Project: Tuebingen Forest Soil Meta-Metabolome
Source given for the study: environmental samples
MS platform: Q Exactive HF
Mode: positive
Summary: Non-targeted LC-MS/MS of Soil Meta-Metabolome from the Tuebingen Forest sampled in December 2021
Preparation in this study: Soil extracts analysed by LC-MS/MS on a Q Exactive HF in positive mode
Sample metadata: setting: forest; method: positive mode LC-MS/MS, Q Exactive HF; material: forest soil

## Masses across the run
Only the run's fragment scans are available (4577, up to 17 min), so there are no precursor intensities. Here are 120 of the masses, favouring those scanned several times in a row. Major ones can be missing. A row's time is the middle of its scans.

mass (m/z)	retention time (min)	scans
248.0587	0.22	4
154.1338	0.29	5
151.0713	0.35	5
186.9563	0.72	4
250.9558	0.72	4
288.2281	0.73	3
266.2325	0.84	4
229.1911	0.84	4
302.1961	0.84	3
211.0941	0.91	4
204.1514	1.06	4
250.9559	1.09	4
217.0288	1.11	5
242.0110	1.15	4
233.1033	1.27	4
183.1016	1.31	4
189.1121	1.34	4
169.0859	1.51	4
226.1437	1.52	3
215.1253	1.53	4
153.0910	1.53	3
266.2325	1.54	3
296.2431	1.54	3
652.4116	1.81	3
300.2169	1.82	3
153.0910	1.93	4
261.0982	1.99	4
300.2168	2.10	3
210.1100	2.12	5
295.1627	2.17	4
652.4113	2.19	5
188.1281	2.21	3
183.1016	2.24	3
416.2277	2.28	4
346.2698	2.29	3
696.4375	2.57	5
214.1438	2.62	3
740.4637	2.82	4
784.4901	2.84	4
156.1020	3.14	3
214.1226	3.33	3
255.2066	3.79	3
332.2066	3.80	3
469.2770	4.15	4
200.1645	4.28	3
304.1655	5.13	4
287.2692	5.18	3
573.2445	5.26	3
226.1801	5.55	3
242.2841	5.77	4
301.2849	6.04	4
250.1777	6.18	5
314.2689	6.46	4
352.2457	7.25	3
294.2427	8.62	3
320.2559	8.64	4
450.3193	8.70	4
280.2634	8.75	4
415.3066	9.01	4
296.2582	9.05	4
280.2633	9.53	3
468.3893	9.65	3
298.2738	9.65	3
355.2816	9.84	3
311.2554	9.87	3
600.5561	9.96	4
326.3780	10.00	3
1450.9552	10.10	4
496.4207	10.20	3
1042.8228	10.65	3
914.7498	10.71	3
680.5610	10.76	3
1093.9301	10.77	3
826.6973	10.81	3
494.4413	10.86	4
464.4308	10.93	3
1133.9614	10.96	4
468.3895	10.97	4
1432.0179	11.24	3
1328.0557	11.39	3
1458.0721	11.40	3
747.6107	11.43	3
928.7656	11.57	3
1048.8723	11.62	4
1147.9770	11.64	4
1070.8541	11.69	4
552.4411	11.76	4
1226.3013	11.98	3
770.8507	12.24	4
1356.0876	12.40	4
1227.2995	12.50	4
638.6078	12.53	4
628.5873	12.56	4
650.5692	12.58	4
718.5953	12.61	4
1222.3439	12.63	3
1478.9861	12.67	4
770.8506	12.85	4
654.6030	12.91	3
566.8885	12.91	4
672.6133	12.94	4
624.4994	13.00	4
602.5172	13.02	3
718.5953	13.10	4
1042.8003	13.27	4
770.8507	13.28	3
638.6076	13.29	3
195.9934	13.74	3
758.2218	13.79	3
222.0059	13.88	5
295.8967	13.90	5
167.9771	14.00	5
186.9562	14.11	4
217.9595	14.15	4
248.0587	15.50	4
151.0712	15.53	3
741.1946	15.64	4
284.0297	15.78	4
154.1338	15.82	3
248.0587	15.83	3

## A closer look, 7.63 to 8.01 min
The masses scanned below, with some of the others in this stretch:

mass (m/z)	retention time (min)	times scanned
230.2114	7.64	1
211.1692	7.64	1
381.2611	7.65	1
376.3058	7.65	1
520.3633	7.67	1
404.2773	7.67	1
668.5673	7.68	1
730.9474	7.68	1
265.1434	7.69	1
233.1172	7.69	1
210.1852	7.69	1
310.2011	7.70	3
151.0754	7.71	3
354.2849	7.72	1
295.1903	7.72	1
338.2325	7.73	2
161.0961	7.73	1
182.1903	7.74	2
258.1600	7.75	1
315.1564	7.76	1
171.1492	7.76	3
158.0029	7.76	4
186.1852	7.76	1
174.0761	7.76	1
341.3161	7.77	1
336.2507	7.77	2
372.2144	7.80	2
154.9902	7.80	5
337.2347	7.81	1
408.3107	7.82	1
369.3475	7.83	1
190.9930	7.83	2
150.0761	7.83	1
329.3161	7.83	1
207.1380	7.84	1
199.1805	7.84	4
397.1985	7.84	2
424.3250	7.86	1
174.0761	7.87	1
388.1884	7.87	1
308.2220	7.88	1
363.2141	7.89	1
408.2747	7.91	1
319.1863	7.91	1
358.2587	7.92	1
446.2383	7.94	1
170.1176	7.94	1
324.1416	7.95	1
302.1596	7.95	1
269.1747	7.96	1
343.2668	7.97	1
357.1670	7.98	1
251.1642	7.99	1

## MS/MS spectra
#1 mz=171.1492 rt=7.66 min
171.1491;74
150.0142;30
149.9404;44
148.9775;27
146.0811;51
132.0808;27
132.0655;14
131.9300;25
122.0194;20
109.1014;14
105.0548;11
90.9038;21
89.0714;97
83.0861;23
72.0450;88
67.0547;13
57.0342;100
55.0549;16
Likely formula C9H18N2O ([M+H]+, ion C9H19N2O+). (p = 0.80).
Assigned peaks: 171.1491 = C9H19N2O+ precursor; 109.1014 = C8H13+; 89.0714 = C3H9N2O+; 83.0861 = C6H11+; 72.0450 = C3H6NO+; 67.0547 = C5H7+; 57.0342 = C3H5O+; 55.0549 = C4H7+

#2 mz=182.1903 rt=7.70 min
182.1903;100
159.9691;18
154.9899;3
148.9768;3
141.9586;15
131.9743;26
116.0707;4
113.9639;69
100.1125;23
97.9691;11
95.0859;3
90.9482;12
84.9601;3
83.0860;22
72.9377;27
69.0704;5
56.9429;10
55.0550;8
Tentative composition C12H24N+. Some main peaks are unassigned, so the spectrum may be mixed.

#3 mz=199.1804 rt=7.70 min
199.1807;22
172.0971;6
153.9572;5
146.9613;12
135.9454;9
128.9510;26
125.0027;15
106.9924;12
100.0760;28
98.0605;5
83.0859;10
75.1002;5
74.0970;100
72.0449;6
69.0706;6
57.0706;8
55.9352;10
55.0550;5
Likely formula C11H22N2O ([M+H]+, ion C11H23N2O+). (p = 0.95). Likely class: Organic carbonic acids and derivatives.
Assigned peaks: 199.1807 = C11H23N2O+ precursor; 100.0760 = C5H10NO+; 98.0605 = C5H8NO+; 83.0859 = C6H11+; 74.0970 = C4H12N+; 72.0449 = C3H6NO+; 69.0706 = C5H9+; 57.0706 = C4H9+; 55.0550 = C4H7+
Structure candidates for C11H22N2O [M+H]+, most likely first: 3-cyclohexyl-1,1-diethylurea, CCN(CC)C(=O)NC1CCCCC1, p=45%; other, p=55%

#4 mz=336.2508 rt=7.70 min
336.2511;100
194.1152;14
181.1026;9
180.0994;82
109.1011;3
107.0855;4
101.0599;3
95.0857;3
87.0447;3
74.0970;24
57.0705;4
Tentative composition C18H35NNaO3+. This ion alone may not settle the call. (p = 0.84).
Assigned peaks: 336.2511 = C18H35NNaO3+ precursor; 194.1152 = C9H17NNaO2+; 180.0994 = C8H15NNaO2+; 107.0855 = C8H11+; 95.0857 = C7H11+; 74.0970 = C4H12N+; 57.0705 = C4H9+

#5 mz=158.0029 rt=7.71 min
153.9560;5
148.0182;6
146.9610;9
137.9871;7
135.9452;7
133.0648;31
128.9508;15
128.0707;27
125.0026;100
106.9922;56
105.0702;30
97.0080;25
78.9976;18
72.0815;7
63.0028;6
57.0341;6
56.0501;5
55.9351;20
Formula: undetermined. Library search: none.

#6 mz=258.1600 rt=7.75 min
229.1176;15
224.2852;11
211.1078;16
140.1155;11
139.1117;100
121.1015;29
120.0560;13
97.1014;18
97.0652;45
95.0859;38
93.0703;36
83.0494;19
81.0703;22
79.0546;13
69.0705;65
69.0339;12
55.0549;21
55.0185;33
Tentative composition C15H20N3O+. (p = 0.58).
Assigned peaks: 139.1117 = C9H15O+; 121.1015 = C9H13+; 120.0560 = C6H6N3+; 97.1014 = C7H13+; 97.0652 = C6H9O+; 95.0859 = C7H11+; 93.0703 = C7H9+; 83.0494 = C5H7O+; 81.0703 = C6H9+; 79.0546 = C6H7+; 69.0705 = C5H9+; 69.0339 = C4H5O+; 55.0549 = C4H7+; 55.0185 = C3H3O+

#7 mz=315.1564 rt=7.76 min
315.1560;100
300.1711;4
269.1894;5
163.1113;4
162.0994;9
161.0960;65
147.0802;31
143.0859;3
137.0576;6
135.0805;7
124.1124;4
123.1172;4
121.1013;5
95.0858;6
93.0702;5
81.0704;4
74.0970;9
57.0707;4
Tentative composition C17H24NaO4+. (p = 0.54).
Assigned peaks: 315.1560 = C17H24NaO4+ precursor; 161.0960 = C11H13O+; 147.0802 = C10H11O+; 143.0859 = C11H11+; 137.0576 = C6H10NaO2+; 135.0805 = C9H11O+; 123.1172 = C9H15+; 121.1013 = C9H13+; 95.0858 = C7H11+; 93.0702 = C7H9+; 81.0704 = C6H9+; 57.0707 = C4H9+

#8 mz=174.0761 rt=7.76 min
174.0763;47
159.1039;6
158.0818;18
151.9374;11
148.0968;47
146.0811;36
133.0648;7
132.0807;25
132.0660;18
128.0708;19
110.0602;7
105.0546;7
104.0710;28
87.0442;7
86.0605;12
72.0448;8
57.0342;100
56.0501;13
Composition C7H12NO4+; not identified further. (p = 0.98).
Assigned peaks: 174.0763 = C7H12NO4+ precursor; 146.0811 = C6H12NO3+; 132.0660 = C5H10NO3+; 128.0708 = C6H10NO2+; 110.0602 = C6H8NO+; 105.0546 = C4H9O3+; 104.0710 = C4H10NO2+; 87.0442 = C4H7O2+; 86.0605 = C4H8NO+; 72.0448 = C3H6NO+; 57.0342 = C3H5O+; 56.0501 = C3H6N+

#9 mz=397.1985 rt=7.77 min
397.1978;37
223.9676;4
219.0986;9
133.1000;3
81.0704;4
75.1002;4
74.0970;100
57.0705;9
Tentative composition C22H30NaO5+. This ion alone may not settle the call. Some main peaks are unassigned, so the spectrum may be mixed.

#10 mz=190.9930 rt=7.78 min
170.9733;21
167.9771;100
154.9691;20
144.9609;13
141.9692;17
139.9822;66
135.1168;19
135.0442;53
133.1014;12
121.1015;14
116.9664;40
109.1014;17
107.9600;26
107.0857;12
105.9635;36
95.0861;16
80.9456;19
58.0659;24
Likely inorganic or metal-containing ion. (p = 0.80)

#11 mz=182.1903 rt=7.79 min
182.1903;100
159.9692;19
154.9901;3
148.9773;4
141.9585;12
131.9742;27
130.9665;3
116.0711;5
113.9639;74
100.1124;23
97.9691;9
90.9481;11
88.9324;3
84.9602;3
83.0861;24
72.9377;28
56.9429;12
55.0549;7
Tentative composition C12H24N+. Some main peaks are unassigned, so the spectrum may be mixed.

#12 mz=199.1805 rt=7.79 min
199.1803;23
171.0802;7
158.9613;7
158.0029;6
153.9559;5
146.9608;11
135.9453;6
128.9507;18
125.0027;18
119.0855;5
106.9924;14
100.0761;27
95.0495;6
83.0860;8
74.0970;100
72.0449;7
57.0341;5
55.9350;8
Likely formula C11H22N2O ([M+H]+, ion C11H23N2O+). (p = 0.94). Likely class: Organic carbonic acids and derivatives.
Assigned peaks: 199.1803 = C11H23N2O+ precursor; 100.0761 = C5H10NO+; 95.0495 = C6H7O+; 83.0860 = C6H11+; 74.0970 = C4H12N+; 72.0449 = C3H6NO+; 57.0341 = C3H5O+
Structure candidates for C11H22N2O [M+H]+, most likely first: 3-cyclohexyl-1,1-diethylurea, CCN(CC)C(=O)NC1CCCCC1, p=45%; other, p=55%

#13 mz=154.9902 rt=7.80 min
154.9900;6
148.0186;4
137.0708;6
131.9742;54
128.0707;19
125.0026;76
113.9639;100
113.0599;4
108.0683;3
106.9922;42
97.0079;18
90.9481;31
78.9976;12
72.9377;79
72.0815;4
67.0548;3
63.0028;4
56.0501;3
Likely iron adduct ion: FeC4H7N2O+. (p = 0.90)

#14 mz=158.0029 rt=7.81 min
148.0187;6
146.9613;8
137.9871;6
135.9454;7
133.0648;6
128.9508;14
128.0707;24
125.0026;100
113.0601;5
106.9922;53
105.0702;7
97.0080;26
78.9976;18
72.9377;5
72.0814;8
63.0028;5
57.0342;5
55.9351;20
Formula: undetermined. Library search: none.

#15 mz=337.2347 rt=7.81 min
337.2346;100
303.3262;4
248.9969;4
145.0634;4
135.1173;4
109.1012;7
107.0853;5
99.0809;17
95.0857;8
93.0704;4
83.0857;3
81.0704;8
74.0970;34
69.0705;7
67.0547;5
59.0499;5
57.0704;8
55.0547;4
Tentative composition C18H34NaO4+. This ion alone may not settle the call. (p = 0.79).
Assigned peaks: 337.2346 = C18H34NaO4+ precursor; 135.1173 = C10H15+; 109.1012 = C8H13+; 107.0853 = C8H11+; 99.0809 = C6H11O+; 95.0857 = C7H11+; 93.0704 = C7H9+; 83.0857 = C6H11+; 81.0704 = C6H9+; 69.0705 = C5H9+; 67.0547 = C5H7+; 59.0499 = C3H7O+; 57.0704 = C4H9+; 55.0547 = C4H7+

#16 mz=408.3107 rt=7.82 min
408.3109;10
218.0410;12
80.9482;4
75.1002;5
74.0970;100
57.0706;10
Composition C24H42NO4+; not identified further. (p = 0.95).
Assigned peaks: 408.3109 = C24H42NO4+ precursor; 74.0970 = C4H12N+; 57.0706 = C4H9+

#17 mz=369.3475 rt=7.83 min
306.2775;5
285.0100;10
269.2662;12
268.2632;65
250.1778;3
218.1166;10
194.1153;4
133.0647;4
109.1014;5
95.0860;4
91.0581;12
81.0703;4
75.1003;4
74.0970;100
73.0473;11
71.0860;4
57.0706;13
Tentative composition C22H45N2O2+.

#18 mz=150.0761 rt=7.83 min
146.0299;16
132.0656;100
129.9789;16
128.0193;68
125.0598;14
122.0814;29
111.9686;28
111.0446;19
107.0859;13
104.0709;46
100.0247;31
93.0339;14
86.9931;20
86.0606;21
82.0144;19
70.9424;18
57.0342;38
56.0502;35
Likely formula C5H11NO4 ([M+H]+, ion C5H12NO4+). Some main peaks are unassigned, so the spectrum may be mixed.

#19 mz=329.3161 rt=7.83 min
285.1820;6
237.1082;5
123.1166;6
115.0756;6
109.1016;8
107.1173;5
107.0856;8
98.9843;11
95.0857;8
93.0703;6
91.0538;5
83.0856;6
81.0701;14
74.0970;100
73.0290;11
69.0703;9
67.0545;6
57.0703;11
Formula candidates: C19H41N2O2+, score 0.52. The first would be C19H40N2O2 as [M+H]+. If C19H41N2O2+: assigned ions: 123.1166 C9H15+, 115.0756 C6H11O2+, 109.1016 C8H13+, 107.0856 C8H11+, 95.0857 C7H11+, 93.0703 C7H9+, 91.0538 C7H7+, 83.0856 C6H11+, 81.0701 C6H9+, 74.0970 C4H12N+, 73.0290 C3H5O2+, 69.0703 C5H9+, 67.0545 C5H7+, 57.0703 C4H9+. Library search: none.

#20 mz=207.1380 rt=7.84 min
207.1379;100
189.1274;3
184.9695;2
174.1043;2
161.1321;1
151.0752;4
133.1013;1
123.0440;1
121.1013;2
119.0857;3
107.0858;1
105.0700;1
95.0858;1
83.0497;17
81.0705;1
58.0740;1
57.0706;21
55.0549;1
Likely formula C13H18O2 ([M+H]+, ion C13H19O2+). (p = 0.83).
Assigned peaks: 207.1379 = C13H19O2+ precursor; 189.1274 = C13H17O+; 161.1321 = C12H17+; 151.0752 = C9H11O2+; 133.1013 = C10H13+; 123.0440 = C7H7O2+; 121.1013 = C9H13+; 119.0857 = C9H11+; 107.0858 = C8H11+; 105.0700 = C8H9+; 95.0858 = C7H11+; 83.0497 = C5H7O+; 81.0705 = C6H9+; 57.0706 = C4H9+; 55.0549 = C4H7+
Structure candidates for C13H18O2 [M+H]+, most likely first: 6,6-dimethyl-2-propan-2-yl-5,7-dihydro-1-benzofuran-4-one, CC(C)c1cc2c(o1)CC(C)(C)CC2=O, p=4%; 2-ethyl-3,6,6-trimethyl-5,7-dihydro-1-benzofuran-4-one, CCc1oc2c(c1C)C(=O)CC(C)(C)C2, p=4%; 2,3,7,7-tetramethyl-6,8-dihydro-2H-chromen-5-one, CC1=CC2=C(CC(C)(C)CC2=O)OC1C, p=3%; other, p=89%

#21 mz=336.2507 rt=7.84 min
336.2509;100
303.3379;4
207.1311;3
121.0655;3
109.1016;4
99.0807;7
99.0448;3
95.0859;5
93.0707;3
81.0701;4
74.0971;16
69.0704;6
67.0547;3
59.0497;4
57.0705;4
Composition C18H35NNaO3+; not identified further. This ion alone may not settle the call. (p = 0.91).
Assigned peaks: 336.2509 = C18H35NNaO3+ precursor; 121.0655 = C8H9O+; 109.1016 = C8H13+; 99.0807 = C6H11O+; 99.0448 = C5H7O2+; 95.0859 = C7H11+; 93.0707 = C7H9+; 81.0701 = C6H9+; 74.0971 = C4H12N+; 69.0704 = C5H9+; 67.0547 = C5H7+; 59.0497 = C3H7O+; 57.0705 = C4H9+

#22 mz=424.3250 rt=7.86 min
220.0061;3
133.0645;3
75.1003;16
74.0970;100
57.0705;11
Low-mass fragments fit 74.0970 C4H12N+, 57.0705 C4H9+. Formula: undetermined. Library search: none.

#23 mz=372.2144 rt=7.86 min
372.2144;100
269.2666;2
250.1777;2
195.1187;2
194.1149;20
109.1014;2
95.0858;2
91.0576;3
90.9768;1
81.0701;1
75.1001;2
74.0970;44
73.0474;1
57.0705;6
Composition C20H31NNaO4+; not identified further. This ion alone may not settle the call. (p = 0.98).
Assigned peaks: 372.2144 = C20H31NNaO4+ precursor; 250.1777 = C13H25NNaO2+; 194.1149 = C9H17NNaO2+; 95.0858 = C7H11+; 74.0970 = C4H12N+; 57.0705 = C4H9+

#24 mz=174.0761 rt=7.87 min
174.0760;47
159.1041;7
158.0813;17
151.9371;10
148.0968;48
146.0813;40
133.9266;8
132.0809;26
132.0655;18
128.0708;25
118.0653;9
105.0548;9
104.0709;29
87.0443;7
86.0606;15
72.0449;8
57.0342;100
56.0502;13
Composition C7H12NO4+; not identified further. (p = 0.98).
Assigned peaks: 174.0760 = C7H12NO4+ precursor; 146.0813 = C6H12NO3+; 132.0655 = C5H10NO3+; 128.0708 = C6H10NO2+; 105.0548 = C4H9O3+; 104.0709 = C4H10NO2+; 87.0443 = C4H7O2+; 86.0606 = C4H8NO+; 72.0449 = C3H6NO+; 57.0342 = C3H5O+; 56.0502 = C3H6N+

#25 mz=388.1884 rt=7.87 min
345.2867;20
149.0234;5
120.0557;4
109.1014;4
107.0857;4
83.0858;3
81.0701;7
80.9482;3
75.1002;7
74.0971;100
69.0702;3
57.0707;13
Low-mass fragments fit 81.0701 C6H9+, 74.0971 C4H12N+. Formula: undetermined. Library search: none.

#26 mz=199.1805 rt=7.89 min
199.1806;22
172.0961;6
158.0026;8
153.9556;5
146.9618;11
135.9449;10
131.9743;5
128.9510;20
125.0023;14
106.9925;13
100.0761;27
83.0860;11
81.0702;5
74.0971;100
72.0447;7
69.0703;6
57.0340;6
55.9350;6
Likely formula C11H22N2O ([M+H]+, ion C11H23N2O+). (p = 0.94). Likely class: Organic carbonic acids and derivatives.
Assigned peaks: 199.1806 = C11H23N2O+ precursor; 100.0761 = C5H10NO+; 83.0860 = C6H11+; 81.0702 = C6H9+; 74.0971 = C4H12N+; 72.0447 = C3H6NO+; 69.0703 = C5H9+; 57.0340 = C3H5O+
Structure candidates for C11H22N2O [M+H]+, most likely first: 3-cyclohexyl-1,1-diethylurea, CCN(CC)C(=O)NC1CCCCC1, p=45%; other, p=55%

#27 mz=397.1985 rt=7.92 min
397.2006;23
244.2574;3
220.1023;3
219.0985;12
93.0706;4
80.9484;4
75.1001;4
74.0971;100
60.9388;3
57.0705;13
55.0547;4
Tentative composition C22H30NaO5+. This ion alone may not settle the call. Some main peaks are unassigned, so the spectrum may be mixed.

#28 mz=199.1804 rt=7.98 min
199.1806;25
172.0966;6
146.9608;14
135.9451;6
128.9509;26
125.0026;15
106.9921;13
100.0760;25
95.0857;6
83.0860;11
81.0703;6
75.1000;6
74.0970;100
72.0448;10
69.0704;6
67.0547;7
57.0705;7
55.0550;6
Likely formula C11H22N2O ([M+H]+, ion C11H23N2O+). (p = 0.94). Likely class: Organic carbonic acids and derivatives.
Assigned peaks: 199.1806 = C11H23N2O+ precursor; 100.0760 = C5H10NO+; 95.0857 = C7H11+; 83.0860 = C6H11+; 81.0703 = C6H9+; 74.0970 = C4H12N+; 72.0448 = C3H6NO+; 69.0704 = C5H9+; 67.0547 = C5H7+; 57.0705 = C4H9+; 55.0550 = C4H7+
Structure candidates for C11H22N2O [M+H]+, most likely first: 3-cyclohexyl-1,1-diethylurea, CCN(CC)C(=O)NC1CCCCC1, p=45%; other, p=55%

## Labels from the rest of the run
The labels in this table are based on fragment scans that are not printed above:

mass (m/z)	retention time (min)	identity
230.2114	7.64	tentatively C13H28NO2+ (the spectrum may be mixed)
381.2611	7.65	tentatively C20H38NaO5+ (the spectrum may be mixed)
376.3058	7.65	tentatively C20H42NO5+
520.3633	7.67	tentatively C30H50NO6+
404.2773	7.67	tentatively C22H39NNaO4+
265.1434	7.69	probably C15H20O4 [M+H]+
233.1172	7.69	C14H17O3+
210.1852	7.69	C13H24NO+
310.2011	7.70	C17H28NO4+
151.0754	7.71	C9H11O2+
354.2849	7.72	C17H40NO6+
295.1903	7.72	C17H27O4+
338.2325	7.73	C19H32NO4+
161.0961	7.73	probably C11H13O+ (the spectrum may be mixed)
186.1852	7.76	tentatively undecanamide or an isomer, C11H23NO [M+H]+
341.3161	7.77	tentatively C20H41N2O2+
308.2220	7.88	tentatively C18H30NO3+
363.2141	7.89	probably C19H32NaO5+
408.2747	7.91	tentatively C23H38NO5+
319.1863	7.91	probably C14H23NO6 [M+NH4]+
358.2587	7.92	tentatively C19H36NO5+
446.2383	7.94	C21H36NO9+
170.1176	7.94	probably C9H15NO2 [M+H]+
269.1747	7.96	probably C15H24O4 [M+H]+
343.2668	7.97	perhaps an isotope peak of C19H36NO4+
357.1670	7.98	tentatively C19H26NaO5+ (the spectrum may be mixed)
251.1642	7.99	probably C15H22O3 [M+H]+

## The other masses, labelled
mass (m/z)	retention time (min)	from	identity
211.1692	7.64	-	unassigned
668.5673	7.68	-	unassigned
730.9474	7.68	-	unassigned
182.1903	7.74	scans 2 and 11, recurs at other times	tentatively C12H24N+ (the spectrum may be mixed) (perhaps background, or a peak's tail)
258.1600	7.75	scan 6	tentatively C15H20N3O+
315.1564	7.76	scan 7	tentatively C17H24NaO4+
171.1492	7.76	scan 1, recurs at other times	probably C9H18N2O [M+H]+ (perhaps background, or a peak's tail)
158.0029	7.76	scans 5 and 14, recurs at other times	unassigned (perhaps background, or a peak's tail)
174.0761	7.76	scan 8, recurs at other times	C7H12NO4+ (perhaps background, or a peak's tail)
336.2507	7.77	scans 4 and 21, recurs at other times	tentatively C18H35NNaO3+ (perhaps background, or a peak's tail)
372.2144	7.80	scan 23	probably C20H31NNaO4+
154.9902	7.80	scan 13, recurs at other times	probably an iron adduct ion (perhaps background, or a peak's tail)
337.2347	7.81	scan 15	tentatively C18H34NaO4+
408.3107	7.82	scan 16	C24H42NO4+
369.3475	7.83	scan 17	tentatively C22H45N2O2+
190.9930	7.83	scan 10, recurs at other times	probably an inorganic or metal-containing ion (perhaps background, or a peak's tail)
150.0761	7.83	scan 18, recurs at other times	probably C5H11NO4 [M+H]+ (the spectrum may be mixed) (perhaps background, or a peak's tail)
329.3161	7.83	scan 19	unassigned
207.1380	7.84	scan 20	probably C13H18O2 [M+H]+
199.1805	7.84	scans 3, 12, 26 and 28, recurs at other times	probably C11H22N2O [M+H]+ (perhaps background, or a peak's tail)
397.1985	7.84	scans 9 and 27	tentatively C22H30NaO5+ (the spectrum may be mixed)
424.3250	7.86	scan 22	unassigned
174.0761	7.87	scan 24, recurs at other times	C7H12NO4+ (perhaps background, or a peak's tail)
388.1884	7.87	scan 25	unassigned
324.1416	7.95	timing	probably [M+Na]+ of the molecule that gives 319.1863 (C14H23NO6)
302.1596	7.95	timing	probably [M+H]+ of the molecule that gives 319.1863 (C14H23NO6)

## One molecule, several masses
- At 7.91 min, 3 masses probably come from one molecule, C14H23NO6: 319.1863 [M+NH4]+, 302.1596 [M+H]+ and 324.1416 [M+Na]+.